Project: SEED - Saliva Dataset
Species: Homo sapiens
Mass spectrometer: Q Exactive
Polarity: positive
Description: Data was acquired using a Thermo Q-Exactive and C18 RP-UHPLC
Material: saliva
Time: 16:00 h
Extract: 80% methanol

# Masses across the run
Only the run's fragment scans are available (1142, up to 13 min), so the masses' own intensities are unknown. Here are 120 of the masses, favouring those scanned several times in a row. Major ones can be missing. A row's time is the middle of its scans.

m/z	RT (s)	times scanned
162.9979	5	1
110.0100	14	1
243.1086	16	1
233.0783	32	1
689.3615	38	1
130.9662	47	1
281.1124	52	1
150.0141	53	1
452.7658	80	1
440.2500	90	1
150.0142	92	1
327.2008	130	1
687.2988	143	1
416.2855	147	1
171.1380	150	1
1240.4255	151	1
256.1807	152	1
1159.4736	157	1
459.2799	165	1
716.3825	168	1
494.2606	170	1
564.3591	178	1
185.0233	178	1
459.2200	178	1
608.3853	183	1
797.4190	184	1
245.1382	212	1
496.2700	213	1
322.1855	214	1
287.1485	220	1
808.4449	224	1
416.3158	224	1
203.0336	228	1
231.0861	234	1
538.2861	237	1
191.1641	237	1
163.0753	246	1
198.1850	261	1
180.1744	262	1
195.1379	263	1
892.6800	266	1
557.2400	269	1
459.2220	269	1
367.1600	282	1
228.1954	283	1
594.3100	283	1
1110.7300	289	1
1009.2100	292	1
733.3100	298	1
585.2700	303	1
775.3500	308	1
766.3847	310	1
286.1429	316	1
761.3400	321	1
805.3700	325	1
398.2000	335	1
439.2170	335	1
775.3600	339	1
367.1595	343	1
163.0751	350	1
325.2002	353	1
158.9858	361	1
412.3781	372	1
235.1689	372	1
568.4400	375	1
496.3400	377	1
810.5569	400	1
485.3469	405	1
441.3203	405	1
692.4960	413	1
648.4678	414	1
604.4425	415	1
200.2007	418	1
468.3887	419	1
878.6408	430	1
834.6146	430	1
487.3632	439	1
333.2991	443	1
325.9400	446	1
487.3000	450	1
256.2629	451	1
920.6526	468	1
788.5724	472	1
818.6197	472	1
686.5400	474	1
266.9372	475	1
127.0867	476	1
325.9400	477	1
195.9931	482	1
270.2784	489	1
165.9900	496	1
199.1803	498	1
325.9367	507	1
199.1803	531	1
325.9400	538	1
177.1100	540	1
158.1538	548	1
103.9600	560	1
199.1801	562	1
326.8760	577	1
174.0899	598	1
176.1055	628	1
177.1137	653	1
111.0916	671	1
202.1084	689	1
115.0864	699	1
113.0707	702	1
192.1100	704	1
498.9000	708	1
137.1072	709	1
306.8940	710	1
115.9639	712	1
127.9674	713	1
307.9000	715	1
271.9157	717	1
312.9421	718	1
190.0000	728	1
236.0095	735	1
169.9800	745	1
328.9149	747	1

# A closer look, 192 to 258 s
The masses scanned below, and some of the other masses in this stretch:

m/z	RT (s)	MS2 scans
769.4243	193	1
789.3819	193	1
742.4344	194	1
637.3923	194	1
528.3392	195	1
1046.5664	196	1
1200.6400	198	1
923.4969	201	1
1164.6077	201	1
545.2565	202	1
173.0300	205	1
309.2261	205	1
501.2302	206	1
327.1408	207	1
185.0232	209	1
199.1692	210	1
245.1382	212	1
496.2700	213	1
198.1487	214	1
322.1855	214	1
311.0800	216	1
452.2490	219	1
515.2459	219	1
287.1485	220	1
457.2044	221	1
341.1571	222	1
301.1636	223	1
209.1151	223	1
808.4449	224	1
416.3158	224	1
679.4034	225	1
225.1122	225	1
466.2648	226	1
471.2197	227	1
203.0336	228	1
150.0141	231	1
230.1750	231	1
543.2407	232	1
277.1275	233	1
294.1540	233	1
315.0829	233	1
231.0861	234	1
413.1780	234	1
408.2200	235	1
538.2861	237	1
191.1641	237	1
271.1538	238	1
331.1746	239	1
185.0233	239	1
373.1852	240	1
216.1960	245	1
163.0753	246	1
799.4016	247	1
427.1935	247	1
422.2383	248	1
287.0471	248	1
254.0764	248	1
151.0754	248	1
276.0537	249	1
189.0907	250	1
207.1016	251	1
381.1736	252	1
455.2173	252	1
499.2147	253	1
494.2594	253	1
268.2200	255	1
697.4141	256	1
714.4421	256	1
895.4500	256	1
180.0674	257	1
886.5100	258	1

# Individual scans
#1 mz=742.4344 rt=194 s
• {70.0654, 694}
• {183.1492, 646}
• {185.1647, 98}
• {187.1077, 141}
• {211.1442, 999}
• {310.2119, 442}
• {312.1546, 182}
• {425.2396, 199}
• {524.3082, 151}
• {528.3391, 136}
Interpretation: Likely formula C34H59N7O11 ([M+H]+, ion C34H60N7O11+). Class: Carboxylic acids and derivatives.
Peak assignments:
  70.0654: C4H8N+
  183.1492: C10H19N2O+
  185.1647: C10H21N2O+
  187.1077: C8H15N2O3+
  211.1442: C11H19N2O2+
  310.2119: C16H28N3O3+

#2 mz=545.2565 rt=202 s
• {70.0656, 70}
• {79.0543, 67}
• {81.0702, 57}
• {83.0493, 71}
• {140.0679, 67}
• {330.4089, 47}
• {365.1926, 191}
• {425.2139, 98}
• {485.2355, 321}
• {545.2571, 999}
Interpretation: Precursor loses C2H4O2 to 485.2355, C6H12O6 to 365.1926. Low-mass fragments fit 81.0702 C6H9+, 79.0543 C6H7+, 70.0656 C4H8N+. Possible markers: 70.0656 (proline immonium). No confident formula. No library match.

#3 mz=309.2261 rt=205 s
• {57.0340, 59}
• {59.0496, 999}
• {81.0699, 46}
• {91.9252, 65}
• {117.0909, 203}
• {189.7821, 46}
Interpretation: Likely formula C15H32O6 ([M+H]+, ion C15H33O6+). Class: Organooxygen compounds.
Ranked candidates for C15H32O6 [M+H]+:
  PPG (5), CC(O)COC(C)COC(C)COC(C)COC(C)CO (0.28)
  CC(O)COCC(C)OC(C)COCC(C)OC(C)CO (0.08)
  CC(O)COC(C)COCC(C)OCC(C)OCC(C)O (0.04)
  OCCCOCCCOCCCOCCCOCCCO (0.03)
  other (0.57)
Peak assignments:
  57.0340: C3H5O+
  59.0496: C3H7O+
  81.0699: C6H9+
  117.0909: C6H13O2+

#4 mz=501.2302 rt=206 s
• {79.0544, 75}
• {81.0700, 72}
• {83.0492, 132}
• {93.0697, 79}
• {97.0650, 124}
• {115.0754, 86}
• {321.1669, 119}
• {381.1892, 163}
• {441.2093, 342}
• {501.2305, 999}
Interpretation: Precursor loses C2H4O2 to 441.2093, C6H12O6 to 321.1669. Low-mass fragments fit 93.0697 C7H9+, 81.0700 C6H9+, 79.0544 C6H7+. No confident formula. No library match.

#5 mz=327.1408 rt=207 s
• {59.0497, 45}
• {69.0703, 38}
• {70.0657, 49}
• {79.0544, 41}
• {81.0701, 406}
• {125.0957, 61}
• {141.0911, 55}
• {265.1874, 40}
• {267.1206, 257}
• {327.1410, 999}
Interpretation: Precursor loses C2H4O2 to 267.1206. Low-mass fragments fit 81.0701 C6H9+, 79.0544 C6H7+, 70.0657 C4H8N+, 69.0703 C5H9+, 59.0497 C3H7O+. No confident formula. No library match.

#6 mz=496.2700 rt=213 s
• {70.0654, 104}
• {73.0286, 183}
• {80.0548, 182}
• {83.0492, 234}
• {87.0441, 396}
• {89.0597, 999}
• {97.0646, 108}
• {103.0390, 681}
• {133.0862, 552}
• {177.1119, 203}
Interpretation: Low-mass fragments fit 133.0862 C6H13O3+, 103.0390 C4H7O3+, 89.0597 C4H9O2+, 87.0441 C4H7O2+, 73.0286 C3H5O2+, 70.0654 C4H8N+. Possible markers: 133.0862 (polyethylene glycol unit), 89.0597 (polyethylene glycol unit). Candidate ion formulas, none certain: C29H38NO6+, score 0.20. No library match.

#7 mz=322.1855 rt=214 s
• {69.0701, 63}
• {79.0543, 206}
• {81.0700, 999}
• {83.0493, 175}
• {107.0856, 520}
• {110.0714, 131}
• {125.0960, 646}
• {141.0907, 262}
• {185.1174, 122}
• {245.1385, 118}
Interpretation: Candidate ion formulas, none certain: C14H28NO7+, score 0.79. If C14H28NO7+: assigned product ions: 245.1385 C12H21O5+, 185.1174 C10H17O3+, 141.0907 C8H13O2+, 125.0960 C8H13O+, 107.0856 C8H11+, 83.0493 C5H7O+, 81.0700 C6H9+, 79.0543 C6H7+, 69.0701 C5H9+. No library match. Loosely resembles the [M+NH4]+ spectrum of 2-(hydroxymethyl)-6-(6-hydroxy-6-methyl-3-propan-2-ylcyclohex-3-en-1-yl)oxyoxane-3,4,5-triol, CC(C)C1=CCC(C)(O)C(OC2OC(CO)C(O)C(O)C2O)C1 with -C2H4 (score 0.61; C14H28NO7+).

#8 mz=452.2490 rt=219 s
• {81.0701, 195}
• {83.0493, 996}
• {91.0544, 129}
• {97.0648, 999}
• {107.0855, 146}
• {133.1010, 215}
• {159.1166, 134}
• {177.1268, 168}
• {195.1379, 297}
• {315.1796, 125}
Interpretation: Candidate ion formulas, none certain: C20H38NO10+, score 0.51. If C20H38NO10+: fragment formulas: 315.1796 C16H27O6+, 195.1379 C12H19O2+, 177.1268 C12H17O+, 159.1166 C12H15+, 133.1010 C10H13+, 107.0855 C8H11+, 97.0648 C6H9O+, 91.0544 C7H7+, 83.0493 C5H7O+, 81.0701 C6H9+. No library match.

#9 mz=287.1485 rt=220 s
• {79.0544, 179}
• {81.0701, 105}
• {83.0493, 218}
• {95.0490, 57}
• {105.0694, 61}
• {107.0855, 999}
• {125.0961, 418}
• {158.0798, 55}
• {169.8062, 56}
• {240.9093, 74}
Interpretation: Likely formula C14H22O6 ([M+H]+, ion C14H23O6+).
Peak assignments:
  79.0544: C6H7+
  81.0701: C6H9+
  83.0493: C5H7O+
  95.0490: C6H7O+
  105.0694: C8H9+
  107.0855: C8H11+
  125.0961: C8H13O+

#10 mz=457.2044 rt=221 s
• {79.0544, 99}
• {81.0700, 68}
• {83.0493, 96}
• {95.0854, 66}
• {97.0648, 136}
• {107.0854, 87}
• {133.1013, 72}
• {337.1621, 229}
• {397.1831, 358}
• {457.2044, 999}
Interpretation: Precursor loses C2H4O2 to 397.1831, C12H20O10 to 133.1013. Low-mass fragments fit 133.1013 C10H13+, 107.0854 C8H11+, 95.0854 C7H11+, 81.0700 C6H9+, 79.0544 C6H7+. Candidate ion formulas, none certain: C20H34NaO10+, score 0.19. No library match.

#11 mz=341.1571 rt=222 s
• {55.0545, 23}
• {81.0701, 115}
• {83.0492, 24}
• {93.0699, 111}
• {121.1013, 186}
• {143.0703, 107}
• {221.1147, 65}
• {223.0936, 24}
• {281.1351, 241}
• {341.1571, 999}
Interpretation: Likely formula C15H26O7 ([M+Na]+, ion C15H26NaO7+).
Peak assignments:
  55.0545: C4H7+
  81.0701: C6H9+
  83.0492: C5H7O+
  93.0699: C7H9+
  121.1013: C9H13+
  143.0703: C7H11O3+
  221.1147: C11H18NaO3+
  223.0936: C10H16NaO4+
  281.1351: C13H22NaO5+ loss of C2H4O2
  341.1571: precursor

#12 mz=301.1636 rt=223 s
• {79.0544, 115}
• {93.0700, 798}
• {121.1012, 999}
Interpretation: Likely formula C15H24O6 ([M+H]+, ion C15H25O6+).
Peak assignments:
  79.0544: C6H7+
  93.0700: C7H9+
  121.1012: C9H13+

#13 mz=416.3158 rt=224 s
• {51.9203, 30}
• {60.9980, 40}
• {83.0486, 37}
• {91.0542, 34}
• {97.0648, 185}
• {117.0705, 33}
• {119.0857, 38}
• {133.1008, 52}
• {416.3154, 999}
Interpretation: The ion is C26H42NO3+. Class: Steroids and steroid derivatives.
Peak assignments:
  83.0486: C5H7O+
  91.0542: C7H7+
  97.0648: C6H9O+
  117.0705: C9H9+
  119.0857: C9H11+
  133.1008: C10H13+
  416.3154: precursor

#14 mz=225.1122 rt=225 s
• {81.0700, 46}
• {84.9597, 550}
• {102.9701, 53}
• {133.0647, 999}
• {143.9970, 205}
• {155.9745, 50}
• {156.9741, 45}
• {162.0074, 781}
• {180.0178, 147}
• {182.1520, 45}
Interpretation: Likely formula C12H16O4 ([M+H]+, ion C12H17O4+). Some main peaks are unassigned, so the spectrum may be mixed.

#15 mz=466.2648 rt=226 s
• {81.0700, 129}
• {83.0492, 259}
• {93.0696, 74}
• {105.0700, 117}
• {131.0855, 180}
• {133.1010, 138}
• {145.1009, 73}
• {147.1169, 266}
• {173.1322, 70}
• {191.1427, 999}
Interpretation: Likely formula C21H36O10 ([M+NH4]+, ion C21H40NO10+).
Peak assignments:
  81.0700: C6H9+
  83.0492: C5H7O+
  93.0696: C7H9+
  105.0700: C8H9+
  131.0855: C10H11+
  133.1010: C10H13+
  145.1009: C11H13+
  147.1169: C11H15+
  173.1322: C13H17+
  191.1427: C13H19O+

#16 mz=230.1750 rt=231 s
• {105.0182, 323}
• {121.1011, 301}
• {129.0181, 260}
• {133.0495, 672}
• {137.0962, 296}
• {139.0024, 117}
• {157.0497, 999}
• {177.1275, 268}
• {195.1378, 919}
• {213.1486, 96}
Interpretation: The ion is C12H24NO3+. Some main peaks are unassigned, so the spectrum may be mixed.

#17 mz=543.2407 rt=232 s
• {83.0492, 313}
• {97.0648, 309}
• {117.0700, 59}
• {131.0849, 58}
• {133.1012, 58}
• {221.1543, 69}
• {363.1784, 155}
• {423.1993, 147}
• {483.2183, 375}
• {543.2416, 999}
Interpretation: Best ion formula, uncertain: C24H40NaO12+.
Peak assignments:
  83.0492: C5H7O+
  97.0648: C6H9O+
  117.0700: C9H9+
  131.0849: C10H11+
  133.1012: C10H13+
  221.1543: C14H21O2+
  363.1784: C18H28NaO6+
  483.2183: C22H36NaO10+ loss of C2H4O2
  543.2416: precursor

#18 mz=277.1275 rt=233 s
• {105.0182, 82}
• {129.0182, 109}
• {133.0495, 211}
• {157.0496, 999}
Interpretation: Putatively Triethyl citrate (C12H20O7, [M+H]+): CCOC(=O)CC(O)(CC(=O)OCC)C(=O)OCC. Compound class: Organic acids and derivatives > Carboxylic acids and derivatives.
Peak assignments:
  105.0182: C3H5O4+
  129.0182: C5H5O4+
  133.0495: C5H9O4+
  157.0496: C7H9O4+

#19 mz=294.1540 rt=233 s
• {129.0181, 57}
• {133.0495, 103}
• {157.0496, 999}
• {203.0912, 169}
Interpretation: Elutes with scan 18, and the two masses fit one molecule, C12H20O7, as [M+H]+ there and [M+NH4]+ here. C12H20O7, seen as [M+NH4]+. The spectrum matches Triethyl citrate, CCOC(=O)CC(O)(CC(=O)OCC)C(=O)OCC (MSI level 2). Class: Organic acids and derivatives > Carboxylic acids and derivatives.
Peak assignments:
  129.0181: C5H5O4+
  133.0495: C5H9O4+
  157.0496: C7H9O4+
  203.0912: C9H15O5+ loss of C3H9NO2

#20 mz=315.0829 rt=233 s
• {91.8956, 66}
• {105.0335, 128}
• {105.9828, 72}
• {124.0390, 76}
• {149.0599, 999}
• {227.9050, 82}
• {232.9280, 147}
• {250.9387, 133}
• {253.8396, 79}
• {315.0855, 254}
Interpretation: Appears at about the same time as scan 18, and together they fit one molecule, C12H20O7, as [M+H]+ there and [M+K]+ here. [M+K]+ of C12H20O7, probably Triethyl citrate, CCOC(=O)CC(O)(CC(=O)OCC)C(=O)OCC. Another ion of the same compound would help confirm this.
Peak assignments:
  105.0335: C7H5O+
  149.0599: C9H9O2+
  315.0855: precursor

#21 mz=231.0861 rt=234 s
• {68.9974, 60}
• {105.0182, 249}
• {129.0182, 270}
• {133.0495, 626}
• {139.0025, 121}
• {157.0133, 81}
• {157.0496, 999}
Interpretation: Likely formula C10H14O6 ([M+H]+, ion C10H15O6+).
Ranked candidates:
  5-ethoxy-3-ethoxycarbonyl-3-hydroxy-5-oxopentanoic acid, CCOC(=O)CC(O)(CC(=O)O)C(=O)OCC as [M+H-H2O]+ (0.07)
  CCOC(=O)CC(=O)CC(=O)C(=O)OCC as [M+H]+ (in silico) (0.06)
  CCOC(=O)CC(O)(CC(=O)OCC)C(=O)O as [M+H-H2O]+ (0.05)
  other (0.82)
Peak assignments:
  68.9974: C3HO2+
  105.0182: C3H5O4+
  129.0182: C5H5O4+
  133.0495: C5H9O4+ loss of C5H6O2
  157.0133: C6H5O5+ loss of C4H10O
  157.0496: C7H9O4+ loss of C3H6O2

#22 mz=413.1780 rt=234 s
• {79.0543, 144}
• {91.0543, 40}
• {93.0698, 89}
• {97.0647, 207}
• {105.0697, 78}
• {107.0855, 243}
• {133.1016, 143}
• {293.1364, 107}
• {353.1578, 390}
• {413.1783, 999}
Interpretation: Precursor loses C2H4O2 to 353.1578. Low-mass fragments fit 133.1016 C10H13+, 107.0855 C8H11+, 105.0697 C8H9+, 93.0698 C7H9+, 91.0543 C7H7+, 79.0543 C6H7+. Candidate ion formulas, none certain: C24H29O4S+, score 0.29; C18H30NaO9+, score 0.21. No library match.

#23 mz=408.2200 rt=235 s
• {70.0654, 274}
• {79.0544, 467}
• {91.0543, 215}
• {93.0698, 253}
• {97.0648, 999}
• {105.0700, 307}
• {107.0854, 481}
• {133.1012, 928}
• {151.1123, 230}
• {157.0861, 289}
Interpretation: Candidate ion formulas, none certain: C22H34NO4S+, score 0.66; C18H34NO9+, score 0.12. If right, neutral C22H33NO4S, [M+H]+. If C22H34NO4S+: peaks explained: 157.0861 C8H13O3+, 151.1123 C10H15O+, 133.1012 C10H13+, 107.0854 C8H11+, 105.0700 C8H9+, 97.0648 C6H9O+, 93.0698 C7H9+, 91.0543 C7H7+, 79.0544 C6H7+, 70.0654 C4H8N+. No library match.

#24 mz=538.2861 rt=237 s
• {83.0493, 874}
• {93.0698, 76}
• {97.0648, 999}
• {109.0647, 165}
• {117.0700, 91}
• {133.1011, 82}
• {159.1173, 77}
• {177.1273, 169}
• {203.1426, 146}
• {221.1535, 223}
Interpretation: Low-mass fragments fit 159.1173 C12H15+, 133.1011 C10H13+, 117.0700 C9H9+, 93.0698 C7H9+. Candidate ion formulas, none certain: C24H44NO12+, score 0.44. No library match.

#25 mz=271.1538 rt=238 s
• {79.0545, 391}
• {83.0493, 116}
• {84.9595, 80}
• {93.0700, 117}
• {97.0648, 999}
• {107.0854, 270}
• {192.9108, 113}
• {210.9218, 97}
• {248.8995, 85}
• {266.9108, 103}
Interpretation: Best ion formula, uncertain: C14H23O5+.
Ranked candidates for C14H22O5 [M+H]+:
  diethyl 2-methyl-2-(3-oxocyclohexyl)propanedioate, CCOC(=O)C(C)(C(=O)OCC)C1CCCC(=O)C1 (0.29)
  other (0.71)
Peak assignments:
  79.0545: C6H7+
  83.0493: C5H7O+
  93.0700: C7H9+
  97.0648: C6H9O+
  107.0854: C8H11+

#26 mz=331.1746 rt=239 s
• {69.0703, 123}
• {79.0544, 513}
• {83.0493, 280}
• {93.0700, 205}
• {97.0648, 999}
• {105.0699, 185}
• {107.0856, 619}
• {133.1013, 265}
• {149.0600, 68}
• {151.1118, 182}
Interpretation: Best ion formula, uncertain: C16H27O7+.
Peak assignments:
  69.0703: C5H9+
  79.0544: C6H7+
  83.0493: C5H7O+
  93.0700: C7H9+
  97.0648: C6H9O+
  105.0699: C8H9+
  107.0856: C8H11+
  133.1013: C10H13+
  149.0600: C9H9O2+
  151.1118: C10H15O+

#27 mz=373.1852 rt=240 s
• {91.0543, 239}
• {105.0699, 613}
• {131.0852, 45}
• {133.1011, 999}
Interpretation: Candidate ion formulas, none certain: C18H29O8+, score 0.75. If right, neutral C18H28O8, [M+H]+. If C18H29O8+: fragments: 133.1011 C10H13+, 131.0852 C10H11+, 105.0699 C8H9+, 91.0543 C7H7+. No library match.

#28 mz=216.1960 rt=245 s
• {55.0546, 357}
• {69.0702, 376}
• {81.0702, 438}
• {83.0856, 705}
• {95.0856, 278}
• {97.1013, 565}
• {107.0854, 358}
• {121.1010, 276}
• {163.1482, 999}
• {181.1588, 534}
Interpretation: The ion is C12H26NO2+. Class: Fatty Acyls.
Peak assignments:
  55.0546: C4H7+
  69.0702: C5H9+
  81.0702: C6H9+
  83.0856: C6H11+
  95.0856: C7H11+
  97.1013: C7H13+
  107.0854: C8H11+
  121.1010: C9H13+
  163.1482: C12H19+ loss of 2 H2O + NH3
  181.1588: C12H21O+ loss of H2O + NH3

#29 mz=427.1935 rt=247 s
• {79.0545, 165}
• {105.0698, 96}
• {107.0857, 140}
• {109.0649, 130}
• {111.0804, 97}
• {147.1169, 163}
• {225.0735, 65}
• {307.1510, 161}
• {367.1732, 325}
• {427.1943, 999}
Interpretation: Likely formula C19H32O9 ([M+Na]+, ion C19H32NaO9+). Class: Carboxylic acids and derivatives.
Peak assignments:
  79.0545: C6H7+
  105.0698: C8H9+
  107.0857: C8H11+
  109.0649: C7H9O+
  111.0804: C7H11O+
  147.1169: C11H15+
  225.0735: C9H14NaO5+
  307.1510: C15H24NaO5+
  367.1732: C17H28NaO7+ loss of C2H4O2
  427.1943: precursor

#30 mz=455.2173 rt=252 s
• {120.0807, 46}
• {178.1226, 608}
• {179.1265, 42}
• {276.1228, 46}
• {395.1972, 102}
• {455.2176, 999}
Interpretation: Best ion formula, uncertain: C25H31N2O6+.
Peak assignments:
  120.0807: C8H10N+
  178.1226: C11H16NO+
  276.1228: C15H18NO4+
  395.1972: C23H27N2O4+ loss of C2H4O2
  455.2176: precursor

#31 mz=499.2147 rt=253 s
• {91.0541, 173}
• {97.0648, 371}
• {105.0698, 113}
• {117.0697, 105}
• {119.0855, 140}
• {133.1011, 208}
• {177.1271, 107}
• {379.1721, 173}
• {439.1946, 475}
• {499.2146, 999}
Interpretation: Precursor loses C2H4O2 to 439.1946. Low-mass fragments fit 133.1011 C10H13+, 119.0855 C9H11+, 117.0697 C9H9+, 105.0698 C8H9+, 91.0541 C7H7+. Possible markers: 91.0541 (benzyl or tropylium). Candidate ion formulas, none certain: C22H36NaO11+, score 0.16. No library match.

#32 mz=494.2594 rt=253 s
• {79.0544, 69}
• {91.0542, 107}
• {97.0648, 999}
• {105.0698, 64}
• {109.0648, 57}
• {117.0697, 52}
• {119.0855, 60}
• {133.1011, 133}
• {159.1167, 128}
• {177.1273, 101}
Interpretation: Low-mass fragments fit 159.1167 C12H15+, 133.1011 C10H13+, 119.0855 C9H11+, 117.0697 C9H9+, 105.0698 C8H9+, 91.0542 C7H7+, 79.0544 C6H7+. Candidate ion formulas, none certain: C22H40NO11+, score 0.47. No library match.

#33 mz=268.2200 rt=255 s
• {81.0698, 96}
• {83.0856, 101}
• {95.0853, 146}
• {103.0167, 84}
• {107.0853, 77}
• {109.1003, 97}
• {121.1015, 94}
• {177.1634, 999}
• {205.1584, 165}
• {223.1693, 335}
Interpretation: No confident formula. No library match.

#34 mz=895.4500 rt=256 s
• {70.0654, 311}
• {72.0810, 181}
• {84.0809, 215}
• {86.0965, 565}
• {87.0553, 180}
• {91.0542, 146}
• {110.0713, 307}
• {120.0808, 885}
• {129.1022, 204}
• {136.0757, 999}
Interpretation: Low-mass fragments fit 120.0808 C8H10N+, 91.0542 C7H7+, 87.0553 C3H7N2O+, 86.0965 C5H12N+, 84.0809 C5H10N+, 72.0810 C4H10N+, 70.0654 C4H8N+. Possible markers: 120.0808 (phenylalanine immonium), 86.0965 (leucine or isoleucine immonium), 84.0809 (lysine or pipecolate immonium). No confident formula. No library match.

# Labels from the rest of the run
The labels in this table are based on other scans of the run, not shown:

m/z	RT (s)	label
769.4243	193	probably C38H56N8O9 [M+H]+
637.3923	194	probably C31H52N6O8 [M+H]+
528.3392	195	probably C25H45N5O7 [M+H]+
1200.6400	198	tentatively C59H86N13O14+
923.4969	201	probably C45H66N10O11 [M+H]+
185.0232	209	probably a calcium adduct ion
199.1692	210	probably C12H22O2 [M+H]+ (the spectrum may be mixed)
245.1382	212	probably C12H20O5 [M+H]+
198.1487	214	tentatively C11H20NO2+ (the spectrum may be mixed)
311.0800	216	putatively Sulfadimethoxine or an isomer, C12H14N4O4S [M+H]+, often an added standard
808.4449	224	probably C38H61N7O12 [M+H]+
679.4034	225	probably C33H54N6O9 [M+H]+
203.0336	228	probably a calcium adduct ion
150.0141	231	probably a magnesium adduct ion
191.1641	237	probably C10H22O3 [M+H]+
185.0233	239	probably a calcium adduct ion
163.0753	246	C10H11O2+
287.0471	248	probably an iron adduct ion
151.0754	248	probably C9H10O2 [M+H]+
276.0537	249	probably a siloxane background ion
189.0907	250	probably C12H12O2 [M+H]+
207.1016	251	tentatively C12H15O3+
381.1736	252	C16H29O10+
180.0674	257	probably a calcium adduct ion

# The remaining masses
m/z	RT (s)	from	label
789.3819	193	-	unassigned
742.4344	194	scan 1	probably C34H59N7O11 [M+H]+
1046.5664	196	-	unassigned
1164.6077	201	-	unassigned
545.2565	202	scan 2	unassigned
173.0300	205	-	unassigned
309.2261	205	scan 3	probably C15H32O6 [M+H]+
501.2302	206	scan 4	unassigned
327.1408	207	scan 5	unassigned
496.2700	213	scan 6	unassigned
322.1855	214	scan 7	unassigned
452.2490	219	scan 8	unassigned
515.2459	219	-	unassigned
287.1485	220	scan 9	probably C14H22O6 [M+H]+
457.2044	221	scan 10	unassigned
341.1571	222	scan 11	probably C15H26O7 [M+Na]+
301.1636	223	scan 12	probably C15H24O6 [M+H]+
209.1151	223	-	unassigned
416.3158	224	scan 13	C26H42NO3+
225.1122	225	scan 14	probably C12H16O4 [M+H]+ (the spectrum may be mixed)
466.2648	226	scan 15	probably C21H36O10 [M+NH4]+
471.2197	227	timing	probably [M+Na]+ of the molecule that gives 466.2648 (C21H36O10)
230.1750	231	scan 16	probably C12H24NO3+ (the spectrum may be mixed)
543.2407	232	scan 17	tentatively C24H40NaO12+
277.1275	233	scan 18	putatively Triethyl citrate, C12H20O7 [M+H]+, usually a lab contaminant
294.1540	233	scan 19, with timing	probably [M+NH4]+ of the molecule that gives 277.1275 (putatively Triethyl citrate), usually a lab contaminant
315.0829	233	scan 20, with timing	probably [M+K]+ of the molecule that gives 277.1275 (putatively Triethyl citrate), usually a lab contaminant
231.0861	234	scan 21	probably C10H14O6 [M+H]+
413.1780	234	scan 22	unassigned
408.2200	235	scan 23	unassigned
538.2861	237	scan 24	unassigned
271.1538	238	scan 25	tentatively C14H23O5+
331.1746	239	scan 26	tentatively C16H27O7+
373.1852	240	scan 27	unassigned
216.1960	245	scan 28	C12H26NO2+
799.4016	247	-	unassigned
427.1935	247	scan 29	probably C19H32O9 [M+Na]+
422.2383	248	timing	probably [M+NH4]+ of the molecule that gives 427.1935 (C19H32O9)
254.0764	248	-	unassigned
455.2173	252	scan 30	tentatively C25H31N2O6+
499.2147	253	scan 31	unassigned
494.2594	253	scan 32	unassigned
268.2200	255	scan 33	unassigned
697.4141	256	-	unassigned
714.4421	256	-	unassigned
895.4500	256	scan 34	unassigned
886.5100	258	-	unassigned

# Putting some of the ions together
- At 226 s, 2 masses probably come from one molecule, C21H36O10: 466.2648 [M+NH4]+ and 471.2197 [M+Na]+.
- At 233 s, 3 masses probably come from one molecule, putatively Triethyl citrate (C12H20O7), usually a lab contaminant: 277.1275 [M+H]+, 294.1540 [M+NH4]+ and 315.0829 [M+K]+.
- At 247 s, 2 masses probably come from one molecule, C19H32O9: 427.1935 [M+Na]+ and 422.2383 [M+NH4]+.